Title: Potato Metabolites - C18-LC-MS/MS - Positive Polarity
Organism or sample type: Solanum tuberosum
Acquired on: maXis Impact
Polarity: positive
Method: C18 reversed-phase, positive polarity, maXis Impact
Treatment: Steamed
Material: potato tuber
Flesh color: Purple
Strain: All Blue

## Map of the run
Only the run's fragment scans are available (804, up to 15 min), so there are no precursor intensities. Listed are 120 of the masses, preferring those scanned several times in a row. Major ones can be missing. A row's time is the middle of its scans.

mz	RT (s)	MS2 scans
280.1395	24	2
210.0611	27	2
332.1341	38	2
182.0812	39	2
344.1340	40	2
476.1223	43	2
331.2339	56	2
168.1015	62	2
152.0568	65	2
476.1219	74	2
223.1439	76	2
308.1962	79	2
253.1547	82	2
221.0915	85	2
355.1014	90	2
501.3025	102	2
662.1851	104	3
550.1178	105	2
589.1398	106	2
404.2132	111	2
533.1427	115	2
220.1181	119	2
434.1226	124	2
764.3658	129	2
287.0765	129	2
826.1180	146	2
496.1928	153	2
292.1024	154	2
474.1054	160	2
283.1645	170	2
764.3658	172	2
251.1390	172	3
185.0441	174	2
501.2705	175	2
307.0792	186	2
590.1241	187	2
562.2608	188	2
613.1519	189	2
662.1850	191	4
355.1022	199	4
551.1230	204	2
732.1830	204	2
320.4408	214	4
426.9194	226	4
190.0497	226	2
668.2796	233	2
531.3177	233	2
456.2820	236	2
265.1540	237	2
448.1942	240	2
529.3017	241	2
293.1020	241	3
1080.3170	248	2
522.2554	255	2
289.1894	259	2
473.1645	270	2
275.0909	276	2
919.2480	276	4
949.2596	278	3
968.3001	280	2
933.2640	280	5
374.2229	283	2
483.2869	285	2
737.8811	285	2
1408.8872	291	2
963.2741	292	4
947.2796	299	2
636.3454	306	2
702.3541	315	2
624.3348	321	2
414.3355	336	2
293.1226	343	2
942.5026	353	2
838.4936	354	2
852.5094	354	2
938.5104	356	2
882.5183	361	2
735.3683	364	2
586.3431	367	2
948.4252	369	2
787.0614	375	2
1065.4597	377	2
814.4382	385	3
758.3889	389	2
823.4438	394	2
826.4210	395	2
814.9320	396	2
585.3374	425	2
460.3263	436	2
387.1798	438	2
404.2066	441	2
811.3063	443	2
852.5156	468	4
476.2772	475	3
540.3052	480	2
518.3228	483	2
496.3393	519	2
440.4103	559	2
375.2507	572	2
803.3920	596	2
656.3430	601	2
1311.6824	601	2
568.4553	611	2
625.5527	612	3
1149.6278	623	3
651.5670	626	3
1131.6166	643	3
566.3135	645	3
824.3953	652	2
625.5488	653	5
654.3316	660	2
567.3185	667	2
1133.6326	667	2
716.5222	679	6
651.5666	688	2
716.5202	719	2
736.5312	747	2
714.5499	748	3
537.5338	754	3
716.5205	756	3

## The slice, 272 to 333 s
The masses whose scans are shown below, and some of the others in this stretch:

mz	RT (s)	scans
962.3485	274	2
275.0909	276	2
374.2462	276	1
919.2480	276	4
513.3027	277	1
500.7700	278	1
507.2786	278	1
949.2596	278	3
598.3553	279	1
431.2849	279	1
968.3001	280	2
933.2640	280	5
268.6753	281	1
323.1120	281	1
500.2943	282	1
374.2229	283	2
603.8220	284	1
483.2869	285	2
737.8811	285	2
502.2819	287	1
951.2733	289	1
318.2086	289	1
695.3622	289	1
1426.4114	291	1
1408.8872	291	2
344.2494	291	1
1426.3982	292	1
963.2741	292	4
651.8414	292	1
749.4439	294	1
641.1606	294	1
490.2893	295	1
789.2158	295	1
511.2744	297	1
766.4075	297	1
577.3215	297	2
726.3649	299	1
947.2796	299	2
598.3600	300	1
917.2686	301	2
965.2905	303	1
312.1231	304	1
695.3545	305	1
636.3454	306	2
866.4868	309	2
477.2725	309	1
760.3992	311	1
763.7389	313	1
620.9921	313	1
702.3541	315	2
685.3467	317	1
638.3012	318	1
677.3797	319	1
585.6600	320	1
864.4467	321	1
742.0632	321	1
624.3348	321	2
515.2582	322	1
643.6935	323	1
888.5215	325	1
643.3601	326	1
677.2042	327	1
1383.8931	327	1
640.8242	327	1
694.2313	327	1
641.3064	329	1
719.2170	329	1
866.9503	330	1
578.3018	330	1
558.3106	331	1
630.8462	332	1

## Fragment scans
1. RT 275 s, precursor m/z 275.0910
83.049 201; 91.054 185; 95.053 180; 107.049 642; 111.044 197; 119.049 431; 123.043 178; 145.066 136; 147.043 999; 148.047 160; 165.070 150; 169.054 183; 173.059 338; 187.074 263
The ion is C15H15O5+.
Peak formulas, by exact mass:
83.049 = C5H7O+
91.054 = C7H7+
107.049 = C7H7O+
111.044 = C6H7O2+
119.049 = C8H7O+
123.043 = C7H7O2+
145.066 = C10H9O+
147.043 = C9H7O2+
165.070 = C13H9+
173.059 = C11H9O2+
187.074 = C12H11O2+ (loss of C3H4O3)

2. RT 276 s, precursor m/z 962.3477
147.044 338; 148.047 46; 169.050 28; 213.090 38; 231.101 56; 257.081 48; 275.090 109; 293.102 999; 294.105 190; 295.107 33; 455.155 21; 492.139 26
Tentative composition C42H60NO24+.
Peak formulas, by exact mass:
147.044 = C9H7O2+
231.101 = C14H15O3+
257.081 = C15H13O4+
275.090 = C15H15O5+
293.102 = C15H17O6+

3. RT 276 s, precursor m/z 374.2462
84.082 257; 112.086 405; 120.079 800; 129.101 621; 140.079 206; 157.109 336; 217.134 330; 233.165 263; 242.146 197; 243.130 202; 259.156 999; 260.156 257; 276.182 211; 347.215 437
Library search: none. Formula: undetermined. Fragments with one fitting formula: 84.082 C5H10N+.

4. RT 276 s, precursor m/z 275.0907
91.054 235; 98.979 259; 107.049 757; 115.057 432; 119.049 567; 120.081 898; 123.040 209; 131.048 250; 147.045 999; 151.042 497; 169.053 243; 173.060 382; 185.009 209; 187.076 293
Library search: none. Formula: undetermined. Fragments with one fitting formula: 120.081 C8H10N+, 91.054 C7H7+.

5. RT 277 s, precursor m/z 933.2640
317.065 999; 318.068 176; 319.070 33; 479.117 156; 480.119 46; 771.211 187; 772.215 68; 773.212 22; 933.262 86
C43H49O23, seen as [M]+. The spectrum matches Petunidin-3-coumaroyl rutinoside-5-glucoside, COc1cc(-c2[o+]c3cc(O)cc(OC4OC(CO)C(O)C(O)C4O)c3cc2OC2OC(COC3OC(C)C(OC(=O)C=Cc4ccc(O)cc4)C(O)C3O)C(O)C(O)C2O)cc(O)c1O (MSI level 2). Stereochemistry is not determined.
Peak formulas, by exact mass:
317.065 = C16H13O7+
479.117 = C22H23O12+
771.211 = C37H39O18+
933.262 = precursor

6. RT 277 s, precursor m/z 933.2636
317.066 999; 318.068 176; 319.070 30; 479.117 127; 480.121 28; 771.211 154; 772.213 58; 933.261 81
[M]+, C43H49O23, COc1cc(-c2[o+]c3cc(O)cc(OC4OC(CO)C(O)C(O)C4O)c3cc2OC2OC(COC3OC(C)C(OC(=O)C=Cc4ccc(O)cc4)C(O)C3O)C(O)C(O)C2O)cc(O)c1O, Petunidin-3-coumaroyl rutinoside-5-glucoside [level 2] Isomers are not excluded.
Peak formulas, by exact mass:
317.066 = C16H13O7+
479.117 = C22H23O12+
771.211 = C37H39O18+
933.261 = precursor

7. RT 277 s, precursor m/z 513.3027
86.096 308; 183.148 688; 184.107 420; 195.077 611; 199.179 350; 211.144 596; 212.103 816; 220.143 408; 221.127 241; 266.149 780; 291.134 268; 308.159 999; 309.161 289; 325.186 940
C23H41N6O7+; most likely C23H40N6O7 as [M+H]+. No structure assigned. Likely class: Polypeptides.
Peak formulas, by exact mass:
86.096 = C5H12N+
184.107 = C8H14N3O2+
195.077 = C9H11N2O3+
199.179 = C11H23N2O+
211.144 = C11H19N2O2+
212.103 = C9H14N3O3+
220.143 = C12H18N3O+
221.127 = C12H17N2O2+
266.149 = C13H20N3O3+
291.134 = C15H19N2O4+
308.159 = C15H22N3O4+
325.186 = C15H25N4O4+

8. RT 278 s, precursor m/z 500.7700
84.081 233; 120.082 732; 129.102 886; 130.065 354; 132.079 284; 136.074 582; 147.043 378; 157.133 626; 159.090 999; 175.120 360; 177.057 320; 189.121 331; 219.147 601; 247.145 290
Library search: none. Formula: undetermined. Fragments with one fitting formula: 130.065 C9H8N+, 84.081 C5H10N+.

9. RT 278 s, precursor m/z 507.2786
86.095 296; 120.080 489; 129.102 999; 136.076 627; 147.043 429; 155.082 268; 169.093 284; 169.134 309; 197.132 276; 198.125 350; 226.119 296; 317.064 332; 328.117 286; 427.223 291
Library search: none. Formula: undetermined. Fragments with one fitting formula: 136.076 C8H10NO+, 86.095 C5H12N+.

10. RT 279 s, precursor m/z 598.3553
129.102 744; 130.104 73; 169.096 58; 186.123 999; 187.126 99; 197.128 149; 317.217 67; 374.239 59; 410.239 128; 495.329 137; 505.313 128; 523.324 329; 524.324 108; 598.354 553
C27H48N7O8+; most likely C27H47N7O8 as [M+H]+. No structure assigned. Likely class: Polypeptides.
Peak formulas, by exact mass:
169.096 = C8H13N2O2+
186.123 = C8H16N3O2+
197.128 = C10H17N2O2+
317.217 = C14H29N4O4+
374.239 = C16H32N5O5+
410.239 = C19H32N5O5+
495.329 = C24H43N6O5+
505.313 = C25H41N6O5+ (loss of C2H7NO3)
523.324 = C25H43N6O6+ (loss of C2H5NO2)
598.354 = precursor

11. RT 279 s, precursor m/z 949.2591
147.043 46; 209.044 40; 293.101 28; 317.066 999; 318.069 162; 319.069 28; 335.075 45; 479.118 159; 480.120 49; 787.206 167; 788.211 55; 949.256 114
[M]+ of C43H49O24; a weak lead is COc1cc(-c2[o+]c3cc(O)cc(OC4OC(CO)C(O)C(O)C4O)c3cc2OC2OC(COC3OC(C)C(OC(=O)C=Cc4ccc(O)c(O)c4)C(O)C3O)C(O)C(O)C2O)cc(O)c1O or something close to it. Likely class: Flavonoids.
Peak formulas, by exact mass:
147.043 = C9H7O2+
209.044 = C10H9O5+
317.066 = C16H13O7+
335.075 = C16H15O8+
479.118 = C22H23O12+
787.206 = C37H39O19+
949.256 = precursor
Possible structures for C43H49O24 [M]+ (probability):
COc1cc(-c2[o+]c3cc(O)cc(OC4OC(CO)C(O)C(O)C4O)c3cc2OC2OC(COC3OC(C)C(OC(=O)C=Cc4ccc(O)c(O)c4)C(O)C3O)C(O)C(O)C2O)cc(O)c1O, p=38%
COc1cc(-c2[o+]c3cc(O)cc(OC4OC(CO)C(O)C(O)C4O)c3cc2OC2OC(COC3OC(C)C(O)C(O)C3O)C(O)C(OC(=O)C=Cc3ccc(O)c(O)c3)C2O)cc(O)c1O, p=6%
other, p=56%

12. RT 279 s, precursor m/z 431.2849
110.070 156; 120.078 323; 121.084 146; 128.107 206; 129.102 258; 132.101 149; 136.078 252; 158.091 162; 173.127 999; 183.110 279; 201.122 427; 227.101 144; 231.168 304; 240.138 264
C20H39N4O6+; most likely C20H38N4O6 as [M+H]+. No structure assigned. This scan alone may not settle the call.
Peak formulas, by exact mass:
110.070 = C5H8N3+
128.107 = C7H14NO+
132.101 = C6H14NO2+
158.091 = C6H12N3O2+
173.127 = C8H17N2O2+
183.110 = C4H15N4O4+
201.122 = C9H17N2O3+
227.101 = C10H15N2O4+
231.168 = C11H23N2O3+

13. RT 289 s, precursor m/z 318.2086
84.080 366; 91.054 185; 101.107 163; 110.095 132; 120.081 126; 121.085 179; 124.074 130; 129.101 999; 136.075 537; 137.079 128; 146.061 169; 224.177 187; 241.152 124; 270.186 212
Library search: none. Formula: undetermined. Fragments with one fitting formula: 121.085 C5H13O3+, 120.081 C8H10N+, 101.107 C5H13N2+, 91.054 C7H7+, 84.080 C5H10N+.

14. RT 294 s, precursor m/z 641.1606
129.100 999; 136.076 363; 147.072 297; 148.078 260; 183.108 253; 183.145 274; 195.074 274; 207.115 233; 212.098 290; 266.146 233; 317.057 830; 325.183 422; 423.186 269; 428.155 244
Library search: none. Formula: undetermined. Losses from the precursor: C12H20O10 to 317.057. Fragments with one fitting formula: 136.076 C8H10NO+.

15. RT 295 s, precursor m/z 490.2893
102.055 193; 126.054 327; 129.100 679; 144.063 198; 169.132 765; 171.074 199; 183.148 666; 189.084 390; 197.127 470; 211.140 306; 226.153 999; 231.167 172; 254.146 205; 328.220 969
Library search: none. Formula: undetermined. Fragments with one fitting formula: 102.055 C4H8NO2+.

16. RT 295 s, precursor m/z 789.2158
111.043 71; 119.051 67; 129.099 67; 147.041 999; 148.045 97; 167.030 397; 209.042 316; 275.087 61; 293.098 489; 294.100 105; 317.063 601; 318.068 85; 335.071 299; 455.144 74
C37H41O19+; most likely C37H40O19 as [M+H]+. No structure assigned. Likely class: Flavonoids.
Peak formulas, by exact mass:
111.043 = C6H7O2+
209.042 = C10H9O5+
293.098 = C22H13O+
317.063 = C16H13O7+

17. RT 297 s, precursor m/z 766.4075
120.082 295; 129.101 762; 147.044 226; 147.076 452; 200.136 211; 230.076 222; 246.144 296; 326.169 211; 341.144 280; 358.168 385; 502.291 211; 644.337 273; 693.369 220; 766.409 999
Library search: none. Formula: undetermined. Fragments with one fitting formula: 120.082 C8H10N+.

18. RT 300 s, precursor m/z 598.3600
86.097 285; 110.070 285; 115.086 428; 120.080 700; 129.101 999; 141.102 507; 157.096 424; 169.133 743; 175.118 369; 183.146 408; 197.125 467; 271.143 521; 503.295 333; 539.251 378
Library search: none. Formula: undetermined. Fragments with one fitting formula: 115.086 C5H11N2O+, 86.097 C5H12N+.

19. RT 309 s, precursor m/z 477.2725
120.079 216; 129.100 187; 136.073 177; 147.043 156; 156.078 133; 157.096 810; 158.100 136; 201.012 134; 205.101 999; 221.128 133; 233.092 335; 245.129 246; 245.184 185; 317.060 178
C21H41N4O6S+; most likely C21H40N4O6S as [M+H]+. No structure assigned. Likely class: Carboxylic acids and derivatives. This scan alone may not settle the call.
Peak formulas, by exact mass:
120.079 = C8H10N+
147.043 = C9H7O2+
157.096 = C7H13N2O2+
221.128 = C12H17N2O2+
233.092 = C12H13N2O3+
245.184 = C12H25N2O3+

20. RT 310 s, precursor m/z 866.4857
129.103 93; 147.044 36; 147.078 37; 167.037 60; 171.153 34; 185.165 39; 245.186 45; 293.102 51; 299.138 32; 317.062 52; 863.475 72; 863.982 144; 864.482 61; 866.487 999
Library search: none. Formula: undetermined.

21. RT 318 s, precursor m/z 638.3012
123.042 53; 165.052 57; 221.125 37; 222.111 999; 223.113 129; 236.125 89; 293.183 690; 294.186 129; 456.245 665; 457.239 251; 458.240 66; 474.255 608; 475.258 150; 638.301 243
Tentative composition C34H44N3O9+. This scan alone may not settle the call.
Peak formulas, by exact mass:
222.111 = C12H16NO3+
638.301 = precursor
Possible structures for C34H43N3O9 [M+H]+ (probability):
O=C(CCc1ccc(O)c(O)c1)NCCCCN(CCCNC(=O)CCc1ccc(O)c(O)c1)C(=O)CCc1ccc(O)c(O)c1, p=36%
other, p=64%

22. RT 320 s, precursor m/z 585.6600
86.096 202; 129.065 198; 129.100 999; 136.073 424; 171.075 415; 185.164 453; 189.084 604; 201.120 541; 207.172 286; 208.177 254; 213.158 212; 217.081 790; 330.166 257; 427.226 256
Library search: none. Formula: undetermined. Fragments with one fitting formula: 86.096 C5H12N+.

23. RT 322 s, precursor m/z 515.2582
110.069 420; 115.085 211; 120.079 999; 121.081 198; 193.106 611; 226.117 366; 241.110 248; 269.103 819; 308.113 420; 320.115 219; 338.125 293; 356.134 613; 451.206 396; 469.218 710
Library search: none. Formula: undetermined. Losses from the precursor: C2H6O to 469.218. Fragments with one fitting formula: 115.085 C5H11N2O+.

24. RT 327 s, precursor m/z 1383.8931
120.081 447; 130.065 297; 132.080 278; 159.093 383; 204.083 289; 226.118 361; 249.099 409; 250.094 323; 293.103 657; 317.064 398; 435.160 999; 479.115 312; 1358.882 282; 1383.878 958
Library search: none. Formula: undetermined. Fragments with one fitting formula: 130.065 C9H8N+, 120.081 C8H10N+.

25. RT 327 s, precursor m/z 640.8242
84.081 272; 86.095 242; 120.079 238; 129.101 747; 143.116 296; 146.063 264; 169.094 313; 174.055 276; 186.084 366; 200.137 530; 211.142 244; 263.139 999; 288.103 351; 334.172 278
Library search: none. Formula: undetermined. Fragments with one fitting formula: 84.081 C5H10N+.

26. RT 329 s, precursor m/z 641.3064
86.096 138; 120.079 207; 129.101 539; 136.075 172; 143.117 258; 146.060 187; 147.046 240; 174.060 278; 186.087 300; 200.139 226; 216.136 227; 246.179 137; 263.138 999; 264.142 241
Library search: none. Formula: undetermined. Fragments with one fitting formula: 86.096 C5H12N+.

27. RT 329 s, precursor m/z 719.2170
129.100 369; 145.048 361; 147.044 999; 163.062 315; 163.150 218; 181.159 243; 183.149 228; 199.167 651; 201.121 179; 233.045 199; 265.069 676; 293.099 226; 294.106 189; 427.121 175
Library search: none. Formula: undetermined.

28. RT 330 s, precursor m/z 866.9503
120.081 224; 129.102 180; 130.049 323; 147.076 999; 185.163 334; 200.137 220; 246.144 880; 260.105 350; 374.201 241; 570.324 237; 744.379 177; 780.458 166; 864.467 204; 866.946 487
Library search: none. Formula: undetermined. Fragments with one fitting formula: 120.081 C8H10N+.

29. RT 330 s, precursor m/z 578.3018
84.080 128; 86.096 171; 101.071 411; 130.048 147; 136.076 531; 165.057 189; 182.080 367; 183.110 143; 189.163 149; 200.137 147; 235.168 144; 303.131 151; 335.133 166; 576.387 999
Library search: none. Formula: undetermined. Fragments with one fitting formula: 101.071 C4H9N2O+, 86.096 C5H12N+, 84.080 C5H10N+.

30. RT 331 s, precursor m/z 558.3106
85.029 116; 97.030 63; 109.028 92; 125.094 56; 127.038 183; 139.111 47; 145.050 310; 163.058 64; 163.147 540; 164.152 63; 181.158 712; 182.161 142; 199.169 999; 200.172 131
C24H48NO13+; most likely C24H44O13 as [M+NH4]+. No structure assigned. This scan alone may not settle the call.
Peak formulas, by exact mass:
85.029 = C4H5O2+
97.030 = C5H5O2+
109.028 = C6H5O2+
125.094 = C8H13O+
127.038 = C6H7O3+
139.111 = C9H15O+
145.050 = C6H9O4+
163.147 = C12H19+
181.158 = C12H21O+
199.169 = C12H23O2+

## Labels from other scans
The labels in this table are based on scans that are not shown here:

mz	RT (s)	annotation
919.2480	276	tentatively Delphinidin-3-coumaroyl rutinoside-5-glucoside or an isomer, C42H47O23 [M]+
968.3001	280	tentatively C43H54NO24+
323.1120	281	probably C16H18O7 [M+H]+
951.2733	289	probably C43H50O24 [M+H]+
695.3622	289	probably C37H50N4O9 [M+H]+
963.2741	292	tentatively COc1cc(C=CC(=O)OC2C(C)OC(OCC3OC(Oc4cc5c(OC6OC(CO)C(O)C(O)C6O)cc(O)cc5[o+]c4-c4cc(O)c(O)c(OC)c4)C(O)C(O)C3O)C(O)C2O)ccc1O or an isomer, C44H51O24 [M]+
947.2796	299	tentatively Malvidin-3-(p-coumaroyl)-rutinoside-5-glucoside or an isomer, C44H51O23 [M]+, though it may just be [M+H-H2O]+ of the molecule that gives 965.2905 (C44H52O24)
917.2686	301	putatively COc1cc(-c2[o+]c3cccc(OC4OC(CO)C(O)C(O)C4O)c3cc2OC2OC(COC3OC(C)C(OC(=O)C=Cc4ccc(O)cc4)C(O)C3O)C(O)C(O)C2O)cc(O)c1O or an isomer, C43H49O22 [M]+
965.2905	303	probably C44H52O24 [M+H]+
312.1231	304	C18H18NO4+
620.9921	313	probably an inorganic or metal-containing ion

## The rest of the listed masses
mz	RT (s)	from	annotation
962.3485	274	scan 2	tentatively C42H60NO24+
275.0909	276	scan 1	C15H15O5+
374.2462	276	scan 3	unknown
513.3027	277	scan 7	probably C23H40N6O7 [M+H]+
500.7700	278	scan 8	unknown
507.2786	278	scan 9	unknown
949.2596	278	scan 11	tentatively COc1cc(-c2[o+]c3cc(O)cc(OC4OC(CO)C(O)C(O)C4O)c3cc2OC2OC(COC3OC(C)C(OC(=O)C=Cc4ccc(O)c(O)c4)C(O)C3O)C(O)C(O)C2O)cc(O)c1O or an isomer, C43H49O24 [M]+
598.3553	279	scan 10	probably C27H47N7O8 [M+H]+
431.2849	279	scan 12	probably C20H38N4O6 [M+H]+
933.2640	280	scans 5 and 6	putatively Petunidin-3-coumaroyl rutinoside-5-glucoside or an isomer, C43H49O23 [M]+
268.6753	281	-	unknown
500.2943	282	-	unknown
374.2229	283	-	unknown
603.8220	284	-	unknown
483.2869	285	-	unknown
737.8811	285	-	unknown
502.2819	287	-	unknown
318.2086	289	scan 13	unknown
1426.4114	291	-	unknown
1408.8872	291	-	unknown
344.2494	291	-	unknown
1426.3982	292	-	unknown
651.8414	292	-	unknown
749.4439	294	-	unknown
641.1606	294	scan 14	unknown
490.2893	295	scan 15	unknown
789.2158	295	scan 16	probably C37H40O19 [M+H]+
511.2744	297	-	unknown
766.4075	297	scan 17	unknown
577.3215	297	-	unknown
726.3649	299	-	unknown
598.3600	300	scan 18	unknown
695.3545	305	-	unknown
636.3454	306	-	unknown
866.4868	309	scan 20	unknown
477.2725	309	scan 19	probably C21H40N4O6S [M+H]+
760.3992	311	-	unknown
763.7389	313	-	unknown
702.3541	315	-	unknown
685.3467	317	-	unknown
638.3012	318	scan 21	tentatively C34H44N3O9+
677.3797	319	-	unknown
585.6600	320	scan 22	unknown
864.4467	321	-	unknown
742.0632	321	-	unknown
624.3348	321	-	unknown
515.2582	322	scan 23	unknown
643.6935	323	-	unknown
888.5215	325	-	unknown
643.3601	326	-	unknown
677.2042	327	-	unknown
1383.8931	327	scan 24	unknown
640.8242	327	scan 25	unknown
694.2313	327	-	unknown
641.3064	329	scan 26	unknown
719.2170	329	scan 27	unknown
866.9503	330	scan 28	unknown
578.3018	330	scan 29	unknown
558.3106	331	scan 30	probably C24H44O13 [M+NH4]+
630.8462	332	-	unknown